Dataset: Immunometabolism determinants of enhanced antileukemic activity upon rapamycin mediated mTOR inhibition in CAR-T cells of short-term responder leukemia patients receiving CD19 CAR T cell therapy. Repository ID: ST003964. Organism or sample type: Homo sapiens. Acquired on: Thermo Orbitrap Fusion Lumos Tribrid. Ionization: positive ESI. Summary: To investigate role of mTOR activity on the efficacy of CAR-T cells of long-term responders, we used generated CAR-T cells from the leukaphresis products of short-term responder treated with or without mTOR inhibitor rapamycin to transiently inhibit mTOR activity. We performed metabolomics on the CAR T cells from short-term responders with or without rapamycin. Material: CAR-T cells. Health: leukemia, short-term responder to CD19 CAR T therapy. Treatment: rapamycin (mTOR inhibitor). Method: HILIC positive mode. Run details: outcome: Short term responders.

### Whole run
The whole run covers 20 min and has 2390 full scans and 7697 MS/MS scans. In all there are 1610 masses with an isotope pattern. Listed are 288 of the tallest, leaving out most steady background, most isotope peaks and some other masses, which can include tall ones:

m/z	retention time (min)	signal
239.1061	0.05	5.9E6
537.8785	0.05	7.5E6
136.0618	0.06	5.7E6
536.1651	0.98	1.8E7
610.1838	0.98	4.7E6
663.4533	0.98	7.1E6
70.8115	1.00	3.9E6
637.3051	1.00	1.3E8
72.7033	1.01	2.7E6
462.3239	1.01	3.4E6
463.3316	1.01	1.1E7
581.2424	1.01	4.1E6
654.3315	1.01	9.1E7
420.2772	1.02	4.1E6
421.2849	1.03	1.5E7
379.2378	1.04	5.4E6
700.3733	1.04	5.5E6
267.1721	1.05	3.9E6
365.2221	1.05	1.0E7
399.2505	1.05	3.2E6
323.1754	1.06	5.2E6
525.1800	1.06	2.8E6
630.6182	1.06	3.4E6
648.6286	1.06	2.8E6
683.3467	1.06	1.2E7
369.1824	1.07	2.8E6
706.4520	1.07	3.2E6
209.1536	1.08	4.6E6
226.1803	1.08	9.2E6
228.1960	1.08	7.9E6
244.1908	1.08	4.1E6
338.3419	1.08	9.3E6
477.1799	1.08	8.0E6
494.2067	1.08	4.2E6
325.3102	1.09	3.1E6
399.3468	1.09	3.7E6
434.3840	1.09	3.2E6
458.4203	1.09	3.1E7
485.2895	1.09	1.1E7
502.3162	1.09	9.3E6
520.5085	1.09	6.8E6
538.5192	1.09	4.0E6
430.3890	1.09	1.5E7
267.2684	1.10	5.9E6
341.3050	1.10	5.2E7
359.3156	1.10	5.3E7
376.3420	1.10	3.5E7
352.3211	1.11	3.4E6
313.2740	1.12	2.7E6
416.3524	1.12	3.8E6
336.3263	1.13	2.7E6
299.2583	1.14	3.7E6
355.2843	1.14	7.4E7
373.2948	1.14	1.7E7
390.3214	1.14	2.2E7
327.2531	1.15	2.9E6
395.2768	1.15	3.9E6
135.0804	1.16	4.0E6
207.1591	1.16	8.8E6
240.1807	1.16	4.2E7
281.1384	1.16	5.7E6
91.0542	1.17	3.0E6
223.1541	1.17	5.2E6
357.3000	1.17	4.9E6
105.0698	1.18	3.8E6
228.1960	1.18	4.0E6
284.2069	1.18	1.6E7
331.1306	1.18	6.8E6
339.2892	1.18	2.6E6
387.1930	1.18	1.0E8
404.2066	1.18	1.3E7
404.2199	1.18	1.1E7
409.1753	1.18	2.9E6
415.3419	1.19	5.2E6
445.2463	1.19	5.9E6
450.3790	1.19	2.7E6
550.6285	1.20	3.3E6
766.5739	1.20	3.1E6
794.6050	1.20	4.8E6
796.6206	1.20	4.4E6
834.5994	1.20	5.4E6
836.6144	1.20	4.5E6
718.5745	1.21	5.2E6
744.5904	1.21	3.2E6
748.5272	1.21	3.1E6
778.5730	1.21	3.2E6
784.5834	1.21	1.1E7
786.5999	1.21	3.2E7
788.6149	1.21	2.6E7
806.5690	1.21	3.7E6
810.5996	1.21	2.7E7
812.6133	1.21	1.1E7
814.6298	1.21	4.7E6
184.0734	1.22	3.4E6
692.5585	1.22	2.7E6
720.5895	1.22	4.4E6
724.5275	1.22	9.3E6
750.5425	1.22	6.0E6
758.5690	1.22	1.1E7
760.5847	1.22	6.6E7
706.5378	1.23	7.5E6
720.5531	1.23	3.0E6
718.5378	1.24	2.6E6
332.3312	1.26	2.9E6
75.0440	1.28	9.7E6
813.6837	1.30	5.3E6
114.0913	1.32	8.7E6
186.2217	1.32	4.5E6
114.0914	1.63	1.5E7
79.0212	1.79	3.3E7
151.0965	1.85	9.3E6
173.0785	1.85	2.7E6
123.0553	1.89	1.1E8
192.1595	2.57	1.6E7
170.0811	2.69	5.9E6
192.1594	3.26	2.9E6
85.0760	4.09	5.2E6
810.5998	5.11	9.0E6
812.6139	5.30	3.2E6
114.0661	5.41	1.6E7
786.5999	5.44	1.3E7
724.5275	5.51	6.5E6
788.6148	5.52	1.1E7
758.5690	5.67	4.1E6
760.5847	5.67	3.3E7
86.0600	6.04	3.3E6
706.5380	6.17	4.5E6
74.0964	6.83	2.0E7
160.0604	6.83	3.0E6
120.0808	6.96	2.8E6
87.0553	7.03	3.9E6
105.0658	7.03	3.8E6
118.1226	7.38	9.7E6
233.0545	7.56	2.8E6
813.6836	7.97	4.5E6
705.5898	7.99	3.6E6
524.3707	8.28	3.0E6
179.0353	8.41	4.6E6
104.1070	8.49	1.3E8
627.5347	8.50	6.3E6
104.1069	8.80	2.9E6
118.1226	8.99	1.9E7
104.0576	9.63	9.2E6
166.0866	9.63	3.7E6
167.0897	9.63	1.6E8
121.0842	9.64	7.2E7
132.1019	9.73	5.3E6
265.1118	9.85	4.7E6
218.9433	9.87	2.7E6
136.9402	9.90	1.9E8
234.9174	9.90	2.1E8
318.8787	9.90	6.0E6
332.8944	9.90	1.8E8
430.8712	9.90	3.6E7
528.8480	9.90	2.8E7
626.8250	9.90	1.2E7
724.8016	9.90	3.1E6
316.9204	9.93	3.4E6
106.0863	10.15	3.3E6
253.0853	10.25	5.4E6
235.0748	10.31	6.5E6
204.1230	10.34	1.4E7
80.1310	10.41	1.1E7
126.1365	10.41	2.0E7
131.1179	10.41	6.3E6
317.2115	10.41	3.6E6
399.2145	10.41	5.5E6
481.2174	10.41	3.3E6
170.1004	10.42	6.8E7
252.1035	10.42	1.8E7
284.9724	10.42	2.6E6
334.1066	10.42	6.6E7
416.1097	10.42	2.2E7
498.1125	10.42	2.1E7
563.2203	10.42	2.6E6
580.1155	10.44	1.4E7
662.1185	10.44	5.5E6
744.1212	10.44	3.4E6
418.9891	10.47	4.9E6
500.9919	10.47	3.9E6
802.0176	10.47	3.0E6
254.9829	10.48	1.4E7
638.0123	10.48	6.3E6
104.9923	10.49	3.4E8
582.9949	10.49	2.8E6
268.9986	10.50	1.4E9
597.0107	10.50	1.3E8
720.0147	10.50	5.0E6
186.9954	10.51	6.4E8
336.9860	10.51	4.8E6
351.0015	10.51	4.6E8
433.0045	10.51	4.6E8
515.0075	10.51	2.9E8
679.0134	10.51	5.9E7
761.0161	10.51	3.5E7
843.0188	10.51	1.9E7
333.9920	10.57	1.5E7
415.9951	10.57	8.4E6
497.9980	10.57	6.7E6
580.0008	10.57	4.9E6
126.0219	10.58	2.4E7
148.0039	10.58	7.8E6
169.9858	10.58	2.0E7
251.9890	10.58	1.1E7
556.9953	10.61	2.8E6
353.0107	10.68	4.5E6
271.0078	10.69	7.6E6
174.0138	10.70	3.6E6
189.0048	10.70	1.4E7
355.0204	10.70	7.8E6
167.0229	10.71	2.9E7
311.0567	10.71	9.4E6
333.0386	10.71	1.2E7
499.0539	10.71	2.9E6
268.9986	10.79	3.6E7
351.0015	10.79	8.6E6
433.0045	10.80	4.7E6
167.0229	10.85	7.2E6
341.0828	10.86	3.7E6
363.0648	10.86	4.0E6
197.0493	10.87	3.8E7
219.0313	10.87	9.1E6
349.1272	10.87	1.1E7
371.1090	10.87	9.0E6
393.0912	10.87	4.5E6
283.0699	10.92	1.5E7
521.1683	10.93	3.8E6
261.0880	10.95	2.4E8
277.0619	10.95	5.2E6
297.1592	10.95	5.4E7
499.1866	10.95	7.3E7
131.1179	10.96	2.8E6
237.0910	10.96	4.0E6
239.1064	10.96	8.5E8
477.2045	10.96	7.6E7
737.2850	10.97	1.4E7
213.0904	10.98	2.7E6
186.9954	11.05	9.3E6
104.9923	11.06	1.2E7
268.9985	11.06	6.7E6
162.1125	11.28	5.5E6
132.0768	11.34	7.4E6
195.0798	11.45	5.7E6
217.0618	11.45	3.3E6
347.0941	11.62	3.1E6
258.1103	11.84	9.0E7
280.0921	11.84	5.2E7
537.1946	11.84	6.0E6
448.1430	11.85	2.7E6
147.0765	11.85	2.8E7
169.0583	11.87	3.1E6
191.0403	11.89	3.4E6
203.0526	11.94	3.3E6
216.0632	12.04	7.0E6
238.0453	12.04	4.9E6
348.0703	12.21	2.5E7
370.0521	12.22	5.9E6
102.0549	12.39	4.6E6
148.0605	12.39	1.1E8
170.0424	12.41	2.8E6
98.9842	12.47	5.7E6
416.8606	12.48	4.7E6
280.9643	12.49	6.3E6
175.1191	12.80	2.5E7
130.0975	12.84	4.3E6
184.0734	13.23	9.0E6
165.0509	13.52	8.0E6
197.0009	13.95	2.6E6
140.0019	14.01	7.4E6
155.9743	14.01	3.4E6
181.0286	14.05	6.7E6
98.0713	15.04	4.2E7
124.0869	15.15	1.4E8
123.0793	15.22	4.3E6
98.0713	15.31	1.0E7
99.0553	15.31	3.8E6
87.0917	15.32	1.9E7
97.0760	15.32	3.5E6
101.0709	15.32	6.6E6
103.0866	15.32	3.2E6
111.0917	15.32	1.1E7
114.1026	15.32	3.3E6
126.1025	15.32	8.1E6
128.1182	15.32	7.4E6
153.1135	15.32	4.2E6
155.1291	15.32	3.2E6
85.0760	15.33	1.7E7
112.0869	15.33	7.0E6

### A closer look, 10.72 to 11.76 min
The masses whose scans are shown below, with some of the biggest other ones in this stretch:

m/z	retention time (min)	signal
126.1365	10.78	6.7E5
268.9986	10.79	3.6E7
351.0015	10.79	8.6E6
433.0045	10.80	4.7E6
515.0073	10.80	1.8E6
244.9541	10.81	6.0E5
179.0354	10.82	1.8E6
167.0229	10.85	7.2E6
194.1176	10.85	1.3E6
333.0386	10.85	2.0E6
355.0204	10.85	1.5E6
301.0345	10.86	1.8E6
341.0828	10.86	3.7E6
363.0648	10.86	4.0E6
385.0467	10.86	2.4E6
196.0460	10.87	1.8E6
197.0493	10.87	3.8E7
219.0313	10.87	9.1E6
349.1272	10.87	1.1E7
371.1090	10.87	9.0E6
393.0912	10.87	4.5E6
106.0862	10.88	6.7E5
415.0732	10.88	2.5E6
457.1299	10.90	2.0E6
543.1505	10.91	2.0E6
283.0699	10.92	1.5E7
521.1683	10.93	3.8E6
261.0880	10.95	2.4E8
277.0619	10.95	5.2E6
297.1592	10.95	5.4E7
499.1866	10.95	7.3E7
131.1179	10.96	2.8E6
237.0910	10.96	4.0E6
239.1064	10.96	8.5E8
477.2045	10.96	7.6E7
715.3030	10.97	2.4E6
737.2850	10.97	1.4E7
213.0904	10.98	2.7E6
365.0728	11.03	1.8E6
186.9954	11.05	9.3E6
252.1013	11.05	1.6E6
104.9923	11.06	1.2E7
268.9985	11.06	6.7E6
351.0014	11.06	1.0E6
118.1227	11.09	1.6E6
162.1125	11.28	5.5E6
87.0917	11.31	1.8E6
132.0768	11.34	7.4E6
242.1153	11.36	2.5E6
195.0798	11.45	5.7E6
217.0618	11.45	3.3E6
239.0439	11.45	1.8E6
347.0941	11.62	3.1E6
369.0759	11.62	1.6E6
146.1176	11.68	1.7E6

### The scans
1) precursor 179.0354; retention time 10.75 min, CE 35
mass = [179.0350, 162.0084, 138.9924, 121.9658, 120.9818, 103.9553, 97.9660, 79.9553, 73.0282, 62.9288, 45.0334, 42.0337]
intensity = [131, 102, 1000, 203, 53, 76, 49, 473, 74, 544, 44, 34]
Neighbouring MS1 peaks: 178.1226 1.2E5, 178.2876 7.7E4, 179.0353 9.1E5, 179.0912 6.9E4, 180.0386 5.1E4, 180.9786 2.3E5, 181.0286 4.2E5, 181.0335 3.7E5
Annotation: Neutral losses: NH3 to 162.0084. Low-mass fragments fit 73.0282 C3H5O2+. Formula: undetermined. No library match.

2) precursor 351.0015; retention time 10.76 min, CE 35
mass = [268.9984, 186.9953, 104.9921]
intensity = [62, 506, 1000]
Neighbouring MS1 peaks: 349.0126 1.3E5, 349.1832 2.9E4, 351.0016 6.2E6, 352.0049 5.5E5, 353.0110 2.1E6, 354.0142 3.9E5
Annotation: Likely salt cluster ion: C8H12O8Na5+.

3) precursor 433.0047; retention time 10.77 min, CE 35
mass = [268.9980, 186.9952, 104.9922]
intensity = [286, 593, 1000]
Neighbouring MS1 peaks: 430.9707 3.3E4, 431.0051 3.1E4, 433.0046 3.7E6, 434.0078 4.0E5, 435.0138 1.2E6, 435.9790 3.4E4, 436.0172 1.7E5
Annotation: Likely salt cluster ion: C10H15O10Na6+.

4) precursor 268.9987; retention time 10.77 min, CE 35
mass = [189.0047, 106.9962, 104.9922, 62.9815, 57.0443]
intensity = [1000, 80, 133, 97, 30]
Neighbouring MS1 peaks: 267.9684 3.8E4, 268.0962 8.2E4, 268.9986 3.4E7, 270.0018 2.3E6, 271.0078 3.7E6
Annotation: Likely salt cluster ion: C6H9O6Na4+. A better scan would help confirm this.

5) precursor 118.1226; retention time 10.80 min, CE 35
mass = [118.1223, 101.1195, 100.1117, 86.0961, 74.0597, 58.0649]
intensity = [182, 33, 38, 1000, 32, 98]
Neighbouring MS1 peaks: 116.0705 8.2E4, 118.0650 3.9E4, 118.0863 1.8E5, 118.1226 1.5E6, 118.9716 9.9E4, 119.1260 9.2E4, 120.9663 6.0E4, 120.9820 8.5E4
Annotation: Ion formula C6H16NO+; adduct and structure open.
Fragment ions:
- 58.0649 = C3H8N+ (loss of C3H8O)
- 86.0961 = C5H12N+ (loss of CH4O)
- 118.1223 = C6H16NO+ precursor

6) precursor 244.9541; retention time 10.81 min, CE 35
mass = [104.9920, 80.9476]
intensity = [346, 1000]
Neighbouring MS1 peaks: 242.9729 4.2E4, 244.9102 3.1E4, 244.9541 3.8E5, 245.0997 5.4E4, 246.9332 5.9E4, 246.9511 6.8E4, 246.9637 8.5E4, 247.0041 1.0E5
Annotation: Likely salt cluster ion: C4H6O4ClNa4+.

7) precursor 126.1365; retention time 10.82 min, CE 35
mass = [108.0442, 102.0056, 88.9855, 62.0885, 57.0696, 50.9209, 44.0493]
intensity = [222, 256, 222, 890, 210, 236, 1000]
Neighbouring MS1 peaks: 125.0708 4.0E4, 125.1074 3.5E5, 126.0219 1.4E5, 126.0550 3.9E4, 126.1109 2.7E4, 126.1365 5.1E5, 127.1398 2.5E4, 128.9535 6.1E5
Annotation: Formula: undetermined. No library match.

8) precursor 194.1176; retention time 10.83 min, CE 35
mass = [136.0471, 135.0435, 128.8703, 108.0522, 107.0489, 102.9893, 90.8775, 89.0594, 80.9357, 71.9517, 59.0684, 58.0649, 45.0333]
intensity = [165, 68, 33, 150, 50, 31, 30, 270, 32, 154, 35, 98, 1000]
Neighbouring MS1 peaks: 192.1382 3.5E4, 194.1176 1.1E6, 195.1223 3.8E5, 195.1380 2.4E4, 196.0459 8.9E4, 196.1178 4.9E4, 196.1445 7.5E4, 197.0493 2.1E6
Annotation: Low-mass fragments fit 89.0594 C4H9O2+, 58.0649 C3H8N+, 45.0333 C2H5O+. Formula: undetermined. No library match.

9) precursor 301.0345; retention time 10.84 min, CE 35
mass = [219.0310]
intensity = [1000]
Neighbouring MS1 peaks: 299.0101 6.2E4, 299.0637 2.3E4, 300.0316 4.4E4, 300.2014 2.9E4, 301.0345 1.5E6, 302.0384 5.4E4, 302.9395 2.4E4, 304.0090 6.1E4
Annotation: Tentative formulas, best first: C10H14NaO7S+ 0.23. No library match.

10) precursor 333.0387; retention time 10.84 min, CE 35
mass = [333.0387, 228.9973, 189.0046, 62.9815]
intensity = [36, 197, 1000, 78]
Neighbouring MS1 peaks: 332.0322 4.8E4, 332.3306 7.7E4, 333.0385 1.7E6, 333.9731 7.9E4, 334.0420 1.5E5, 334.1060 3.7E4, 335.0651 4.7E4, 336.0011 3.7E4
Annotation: Ion C11H13N2O8S+; neutral C11H12N2O8S, RDBE 7; structure open.
Fragment ions:
- 228.9973 = C8H5O8+ (loss of C3H8N2S)
- 333.0387 = C11H13N2O8S+ precursor

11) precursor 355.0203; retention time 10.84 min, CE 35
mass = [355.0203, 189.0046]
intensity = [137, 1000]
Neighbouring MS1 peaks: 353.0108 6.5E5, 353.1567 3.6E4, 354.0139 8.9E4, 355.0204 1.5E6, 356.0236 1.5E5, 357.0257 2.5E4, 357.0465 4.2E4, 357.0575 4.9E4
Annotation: Tentative formulas, best first: C11H12N2NaO8S+ 0.13. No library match.

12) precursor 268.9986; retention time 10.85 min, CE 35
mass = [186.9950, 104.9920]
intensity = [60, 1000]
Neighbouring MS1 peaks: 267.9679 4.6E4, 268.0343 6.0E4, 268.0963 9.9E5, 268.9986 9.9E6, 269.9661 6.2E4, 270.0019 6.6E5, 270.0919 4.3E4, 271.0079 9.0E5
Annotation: Likely salt cluster ion: C6H9O6Na4+.

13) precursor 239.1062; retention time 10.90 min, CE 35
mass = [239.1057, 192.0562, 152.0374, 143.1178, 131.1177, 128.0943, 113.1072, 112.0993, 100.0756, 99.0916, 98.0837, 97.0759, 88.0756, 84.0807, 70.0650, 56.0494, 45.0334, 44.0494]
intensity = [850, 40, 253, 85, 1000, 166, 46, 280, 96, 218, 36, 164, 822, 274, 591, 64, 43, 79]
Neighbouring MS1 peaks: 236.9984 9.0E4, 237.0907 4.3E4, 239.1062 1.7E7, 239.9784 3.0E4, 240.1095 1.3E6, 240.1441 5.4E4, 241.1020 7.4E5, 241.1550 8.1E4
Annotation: [M+H]+, C8H18N2O4S, O=S(=O)([O-])CCN1CC[NH+](CCO)CC1, 4-(2-Hydroxyethyl)-1-piperazineethanesulfonic acid [level 2].
Fragment ions:
- 44.0494 = C2H6N+ (loss of C6H13NO4S)
- 45.0334 = C2H5O+ (loss of C6H14N2O3S)
- 70.0650 = C4H8N+ (loss of C4H11NO4S)
- 84.0807 = C5H10N+ (loss of C3H9NO4S)
- 88.0756 = C4H10NO+ (loss of C4H9NO3S)
- 97.0759 = C5H9N2+
- 99.0916 = C5H11N2+ (loss of C3H8O4S)
- 100.0756 = C5H10NO+ (loss of C3H9NO3S)
- 131.1177 = C6H15N2O+ (loss of C2H4O3S)
- 143.1178 = C7H15N2O+ (loss of CH4O3S)
- 152.0374 = C4H10NO3S+ (loss of C4H9NO)
- 239.1057 = C8H19N2O4S+ precursor

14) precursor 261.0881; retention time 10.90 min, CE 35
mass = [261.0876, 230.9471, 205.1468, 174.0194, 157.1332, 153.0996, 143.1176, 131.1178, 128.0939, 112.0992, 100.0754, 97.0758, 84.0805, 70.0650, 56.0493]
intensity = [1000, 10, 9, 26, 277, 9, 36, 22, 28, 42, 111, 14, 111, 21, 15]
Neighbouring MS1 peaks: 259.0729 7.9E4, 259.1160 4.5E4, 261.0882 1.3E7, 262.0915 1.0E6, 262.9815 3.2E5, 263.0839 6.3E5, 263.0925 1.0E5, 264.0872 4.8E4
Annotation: Comes out with scan 13, and together they fit one molecule, C8H18N2O4S, as [M+H]+ there and [M+Na]+ here. C8H18N2O4S, seen as [M+Na]+; assigned to 4-(2-Hydroxyethyl)-1-piperazineethanesulfonic acid, O=S(=O)(O)CCN1CCN(CCO)CC1.
Structure candidates for C8H18N2O4S [M+Na]+, most likely first:
- 4-(2-Hydroxyethyl)-1-piperazineethanesulfonic acid, O=S(=O)(O)CCN1CCN(CCO)CC1: 0.98
- something else: 0.02
Fragment ions:
- 56.0493 = C3H6N+
- 70.0650 = C4H8N+ (loss of C4H10NNaO4S)
- 84.0805 = C5H10N+ (loss of C3H8NNaO4S)
- 97.0758 = C5H9N2+
- 100.0754 = C5H10NO+ (loss of C3H8NNaO3S)
- 131.1178 = C6H15N2O+ (loss of C2H3NaO3S)
- 143.1176 = C7H15N2O+ (loss of CH3NaO3S)
- 157.1332 = C8H17N2O+ (loss of HNaO3S)
- 174.0194 = C4H9NNaO3S+ (loss of C4H9NO)
- 261.0876 = C8H18N2NaO4S+ precursor

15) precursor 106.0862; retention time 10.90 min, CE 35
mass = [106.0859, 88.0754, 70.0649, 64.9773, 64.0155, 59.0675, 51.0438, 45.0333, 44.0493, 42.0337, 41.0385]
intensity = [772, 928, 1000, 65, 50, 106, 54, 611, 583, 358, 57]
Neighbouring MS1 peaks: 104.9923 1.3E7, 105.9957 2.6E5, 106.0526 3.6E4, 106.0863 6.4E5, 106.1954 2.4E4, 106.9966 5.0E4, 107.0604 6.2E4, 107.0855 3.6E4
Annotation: C4H11NO2, seen as [M+H]+. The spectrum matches Diethanolamine, OCCNCCO (MSI level 2).
Fragment ions:
- 41.0385 = C3H5+
- 42.0337 = C2H4N+
- 44.0493 = C2H6N+ (loss of C2H6O2)
- 45.0333 = C2H5O+ (loss of C2H7NO)
- 70.0649 = C4H8N+ (loss of 2 H2O)
- 88.0754 = C4H10NO+ (loss of H2O)
- 106.0859 = C4H12NO2+ precursor

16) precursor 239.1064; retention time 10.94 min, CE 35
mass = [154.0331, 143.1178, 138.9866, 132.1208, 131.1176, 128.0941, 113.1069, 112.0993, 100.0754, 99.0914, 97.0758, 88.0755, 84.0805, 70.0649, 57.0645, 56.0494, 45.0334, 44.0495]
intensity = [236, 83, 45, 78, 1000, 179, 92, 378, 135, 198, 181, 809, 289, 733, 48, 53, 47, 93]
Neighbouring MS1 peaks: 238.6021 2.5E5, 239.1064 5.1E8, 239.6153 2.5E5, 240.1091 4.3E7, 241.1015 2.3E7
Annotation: Formula C8H18N2O4S, ion [M+H]+. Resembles 4-(2-Hydroxyethyl)-1-piperazineethanesulfonic acid (O=S(=O)([O-])CCN1CC[NH+](CCO)CC1) but not peak for peak; possibly an isomer.
Fragment ions:
- 44.0495 = C2H6N+ (loss of C6H13NO4S)
- 45.0334 = C2H5O+ (loss of C6H14N2O3S)
- 70.0649 = C4H8N+ (loss of C4H11NO4S)
- 84.0805 = C5H10N+ (loss of C3H9NO4S)
- 88.0755 = C4H10NO+ (loss of C4H9NO3S)
- 97.0758 = C5H9N2+
- 99.0914 = C5H11N2+ (loss of C3H8O4S)
- 100.0754 = C5H10NO+ (loss of C3H9NO3S)
- 131.1176 = C6H15N2O+ (loss of C2H4O3S)
- 143.1178 = C7H15N2O+ (loss of CH4O3S)

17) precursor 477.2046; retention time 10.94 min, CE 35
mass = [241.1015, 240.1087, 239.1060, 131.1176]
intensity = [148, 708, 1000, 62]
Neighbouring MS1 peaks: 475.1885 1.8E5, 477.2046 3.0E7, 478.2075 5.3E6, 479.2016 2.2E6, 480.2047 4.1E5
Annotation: Comes out with scan 13, and the two masses fit one molecule, C8H18N2O4S, as [M+H]+ there and [2M+H]+ here. The ion is then C16H37N4O8S2+.
Fragment ions:
- 131.1176 = C6H15N2O+
- 240.1087 = C9H22NO2S2+
- 241.1015 = C7H17N2O7+

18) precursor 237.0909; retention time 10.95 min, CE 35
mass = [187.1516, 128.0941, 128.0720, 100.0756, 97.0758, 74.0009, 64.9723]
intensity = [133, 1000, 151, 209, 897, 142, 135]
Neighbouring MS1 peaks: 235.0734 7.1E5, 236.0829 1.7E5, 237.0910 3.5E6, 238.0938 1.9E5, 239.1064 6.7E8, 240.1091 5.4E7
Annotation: Low-mass fragments fit 100.0756 C5H10NO+, 97.0758 C5H9N2+. Formula: undetermined. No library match.

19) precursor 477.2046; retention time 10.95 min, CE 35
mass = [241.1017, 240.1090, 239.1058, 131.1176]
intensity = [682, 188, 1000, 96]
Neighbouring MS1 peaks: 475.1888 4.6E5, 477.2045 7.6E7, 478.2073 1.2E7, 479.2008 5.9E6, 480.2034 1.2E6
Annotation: Comes out with scan 13, and together they fit one molecule, C8H18N2O4S, as [M+H]+ there and [2M+H]+ here. The ion is then C16H37N4O8S2+.
Fragment ions:
- 131.1176 = C6H15N2O+
- 241.1017 = C7H17N2O7+

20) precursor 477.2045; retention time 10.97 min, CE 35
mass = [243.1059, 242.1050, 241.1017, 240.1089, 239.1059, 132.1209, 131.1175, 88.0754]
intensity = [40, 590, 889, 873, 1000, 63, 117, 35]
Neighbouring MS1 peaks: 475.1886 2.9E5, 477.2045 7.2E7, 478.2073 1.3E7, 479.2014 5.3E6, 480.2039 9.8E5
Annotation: Elutes with scan 13, and together they fit one molecule, C8H18N2O4S, as [M+H]+ there and [2M+H]+ here. So this ion is probably C16H37N4O8S2+.
Fragment ions:
- 131.1175 = C6H15N2O+
- 240.1089 = C9H22NO2S2+
- 241.1017 = C7H17N2O7+
- 242.1050 = C8H20NO5S+

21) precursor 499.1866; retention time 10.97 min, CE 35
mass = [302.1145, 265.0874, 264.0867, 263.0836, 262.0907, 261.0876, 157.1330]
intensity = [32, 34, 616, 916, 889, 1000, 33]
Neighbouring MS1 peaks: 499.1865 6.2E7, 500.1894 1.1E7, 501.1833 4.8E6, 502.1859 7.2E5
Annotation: Comes out with scan 13, and together they fit one molecule, C8H18N2O4S, as [M+H]+ there and [2M+Na]+ here. That would make the ion C16H36N4NaO8S2+.

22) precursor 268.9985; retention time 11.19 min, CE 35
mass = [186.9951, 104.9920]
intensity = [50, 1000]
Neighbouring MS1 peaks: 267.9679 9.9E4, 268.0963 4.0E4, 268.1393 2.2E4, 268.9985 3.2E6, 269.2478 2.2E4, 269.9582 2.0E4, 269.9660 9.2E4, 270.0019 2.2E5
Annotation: Likely salt cluster ion: C6H9O6Na4+.

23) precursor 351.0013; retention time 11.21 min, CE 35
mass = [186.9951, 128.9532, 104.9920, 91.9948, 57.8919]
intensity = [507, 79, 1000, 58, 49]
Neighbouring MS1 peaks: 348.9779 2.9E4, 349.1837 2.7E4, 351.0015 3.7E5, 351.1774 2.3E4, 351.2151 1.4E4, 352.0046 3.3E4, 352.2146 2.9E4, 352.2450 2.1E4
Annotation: Likely salt cluster ion: C8H12O8Na5+.

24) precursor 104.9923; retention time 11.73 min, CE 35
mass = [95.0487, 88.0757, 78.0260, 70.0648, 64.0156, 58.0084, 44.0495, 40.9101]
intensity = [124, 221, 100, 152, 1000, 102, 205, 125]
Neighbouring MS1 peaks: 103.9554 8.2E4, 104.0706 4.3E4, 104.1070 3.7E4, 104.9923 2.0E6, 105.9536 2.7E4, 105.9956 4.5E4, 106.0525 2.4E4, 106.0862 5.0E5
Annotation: Formula: undetermined. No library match.

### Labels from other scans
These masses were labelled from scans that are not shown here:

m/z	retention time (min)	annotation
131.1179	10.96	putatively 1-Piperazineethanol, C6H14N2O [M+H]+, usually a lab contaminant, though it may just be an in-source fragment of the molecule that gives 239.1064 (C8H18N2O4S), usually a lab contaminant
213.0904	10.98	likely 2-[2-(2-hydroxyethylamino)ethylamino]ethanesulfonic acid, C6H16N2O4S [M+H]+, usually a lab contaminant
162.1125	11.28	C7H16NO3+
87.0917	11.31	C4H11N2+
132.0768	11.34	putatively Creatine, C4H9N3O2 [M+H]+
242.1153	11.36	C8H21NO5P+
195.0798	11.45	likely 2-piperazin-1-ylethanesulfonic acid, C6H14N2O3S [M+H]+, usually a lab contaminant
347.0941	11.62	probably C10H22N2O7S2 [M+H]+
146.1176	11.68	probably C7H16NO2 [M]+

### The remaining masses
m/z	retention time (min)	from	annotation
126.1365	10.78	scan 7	unlabelled
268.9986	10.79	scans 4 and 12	probably a salt cluster ion
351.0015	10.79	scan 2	probably a salt cluster ion
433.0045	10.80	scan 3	probably a salt cluster ion
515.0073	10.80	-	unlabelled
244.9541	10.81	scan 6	probably a salt cluster ion
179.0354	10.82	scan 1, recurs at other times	unlabelled (perhaps background, or a peak's tail)
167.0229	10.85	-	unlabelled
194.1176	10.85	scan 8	unlabelled
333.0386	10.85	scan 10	C11H13N2O8S+
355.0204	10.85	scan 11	unlabelled
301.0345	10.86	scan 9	unlabelled
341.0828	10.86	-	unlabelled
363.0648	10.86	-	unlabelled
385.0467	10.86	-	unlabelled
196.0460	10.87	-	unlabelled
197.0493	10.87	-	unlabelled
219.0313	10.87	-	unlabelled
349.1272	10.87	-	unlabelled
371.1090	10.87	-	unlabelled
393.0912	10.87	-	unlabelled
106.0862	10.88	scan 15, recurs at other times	putatively Diethanolamine, C4H11NO2 [M+H]+, usually a lab contaminant (perhaps background, or a peak's tail)
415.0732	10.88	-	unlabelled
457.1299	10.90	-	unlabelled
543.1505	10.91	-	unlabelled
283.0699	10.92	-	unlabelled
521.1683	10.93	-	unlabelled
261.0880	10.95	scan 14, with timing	probably [M+Na]+ of the molecule that gives 239.1064 (C8H18N2O4S), usually a lab contaminant
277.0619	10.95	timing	probably [M+K]+ of the molecule that gives 239.1064 (C8H18N2O4S), usually a lab contaminant
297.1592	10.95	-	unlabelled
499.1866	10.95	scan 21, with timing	probably [2M+Na]+ of the molecule that gives 239.1064 (C8H18N2O4S), usually a lab contaminant
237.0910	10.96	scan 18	unlabelled
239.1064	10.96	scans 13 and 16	putatively 4-(2-Hydroxyethyl)-1-piperazineethanesulfonic acid, C8H18N2O4S [M+H]+, usually a lab contaminant
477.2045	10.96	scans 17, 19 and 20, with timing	probably [2M+H]+ of the molecule that gives 239.1064 (C8H18N2O4S), usually a lab contaminant
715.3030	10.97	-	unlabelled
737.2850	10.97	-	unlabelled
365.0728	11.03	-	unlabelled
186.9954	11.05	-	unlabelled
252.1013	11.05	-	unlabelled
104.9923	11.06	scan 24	unlabelled
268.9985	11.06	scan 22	probably a salt cluster ion
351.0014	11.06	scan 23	probably a salt cluster ion
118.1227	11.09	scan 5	C6H16NO+
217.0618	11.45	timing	probably [M+Na]+ of the molecule that gives 195.0798 (likely 2-piperazin-1-ylethanesulfonic acid), usually a lab contaminant
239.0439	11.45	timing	probably [M+2Na-H]+ of the molecule that gives 195.0798 (likely 2-piperazin-1-ylethanesulfonic acid), usually a lab contaminant
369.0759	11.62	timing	probably [M+Na]+ of the molecule that gives 347.0941 (C10H22N2O7S2)

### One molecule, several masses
- At 10.96 min, 5 masses probably come from one molecule, putatively 4-(2-Hydroxyethyl)-1-piperazineethanesulfonic acid (C8H18N2O4S), usually a lab contaminant: 239.1064 [M+H]+, 261.0880 [M+Na]+, 277.0619 [M+K]+, 477.2045 [2M+H]+ and 499.1866 [2M+Na]+.
- At 11.45 min, 3 masses probably come from one molecule, likely 2-piperazin-1-ylethanesulfonic acid (C6H14N2O3S), usually a lab contaminant: 195.0798 [M+H]+, 217.0618 [M+Na]+ and 239.0439 [M+2Na-H]+.
- At 11.62 min, 2 masses probably come from one molecule, C10H22N2O7S2: 347.0941 [M+H]+ and 369.0759 [M+Na]+.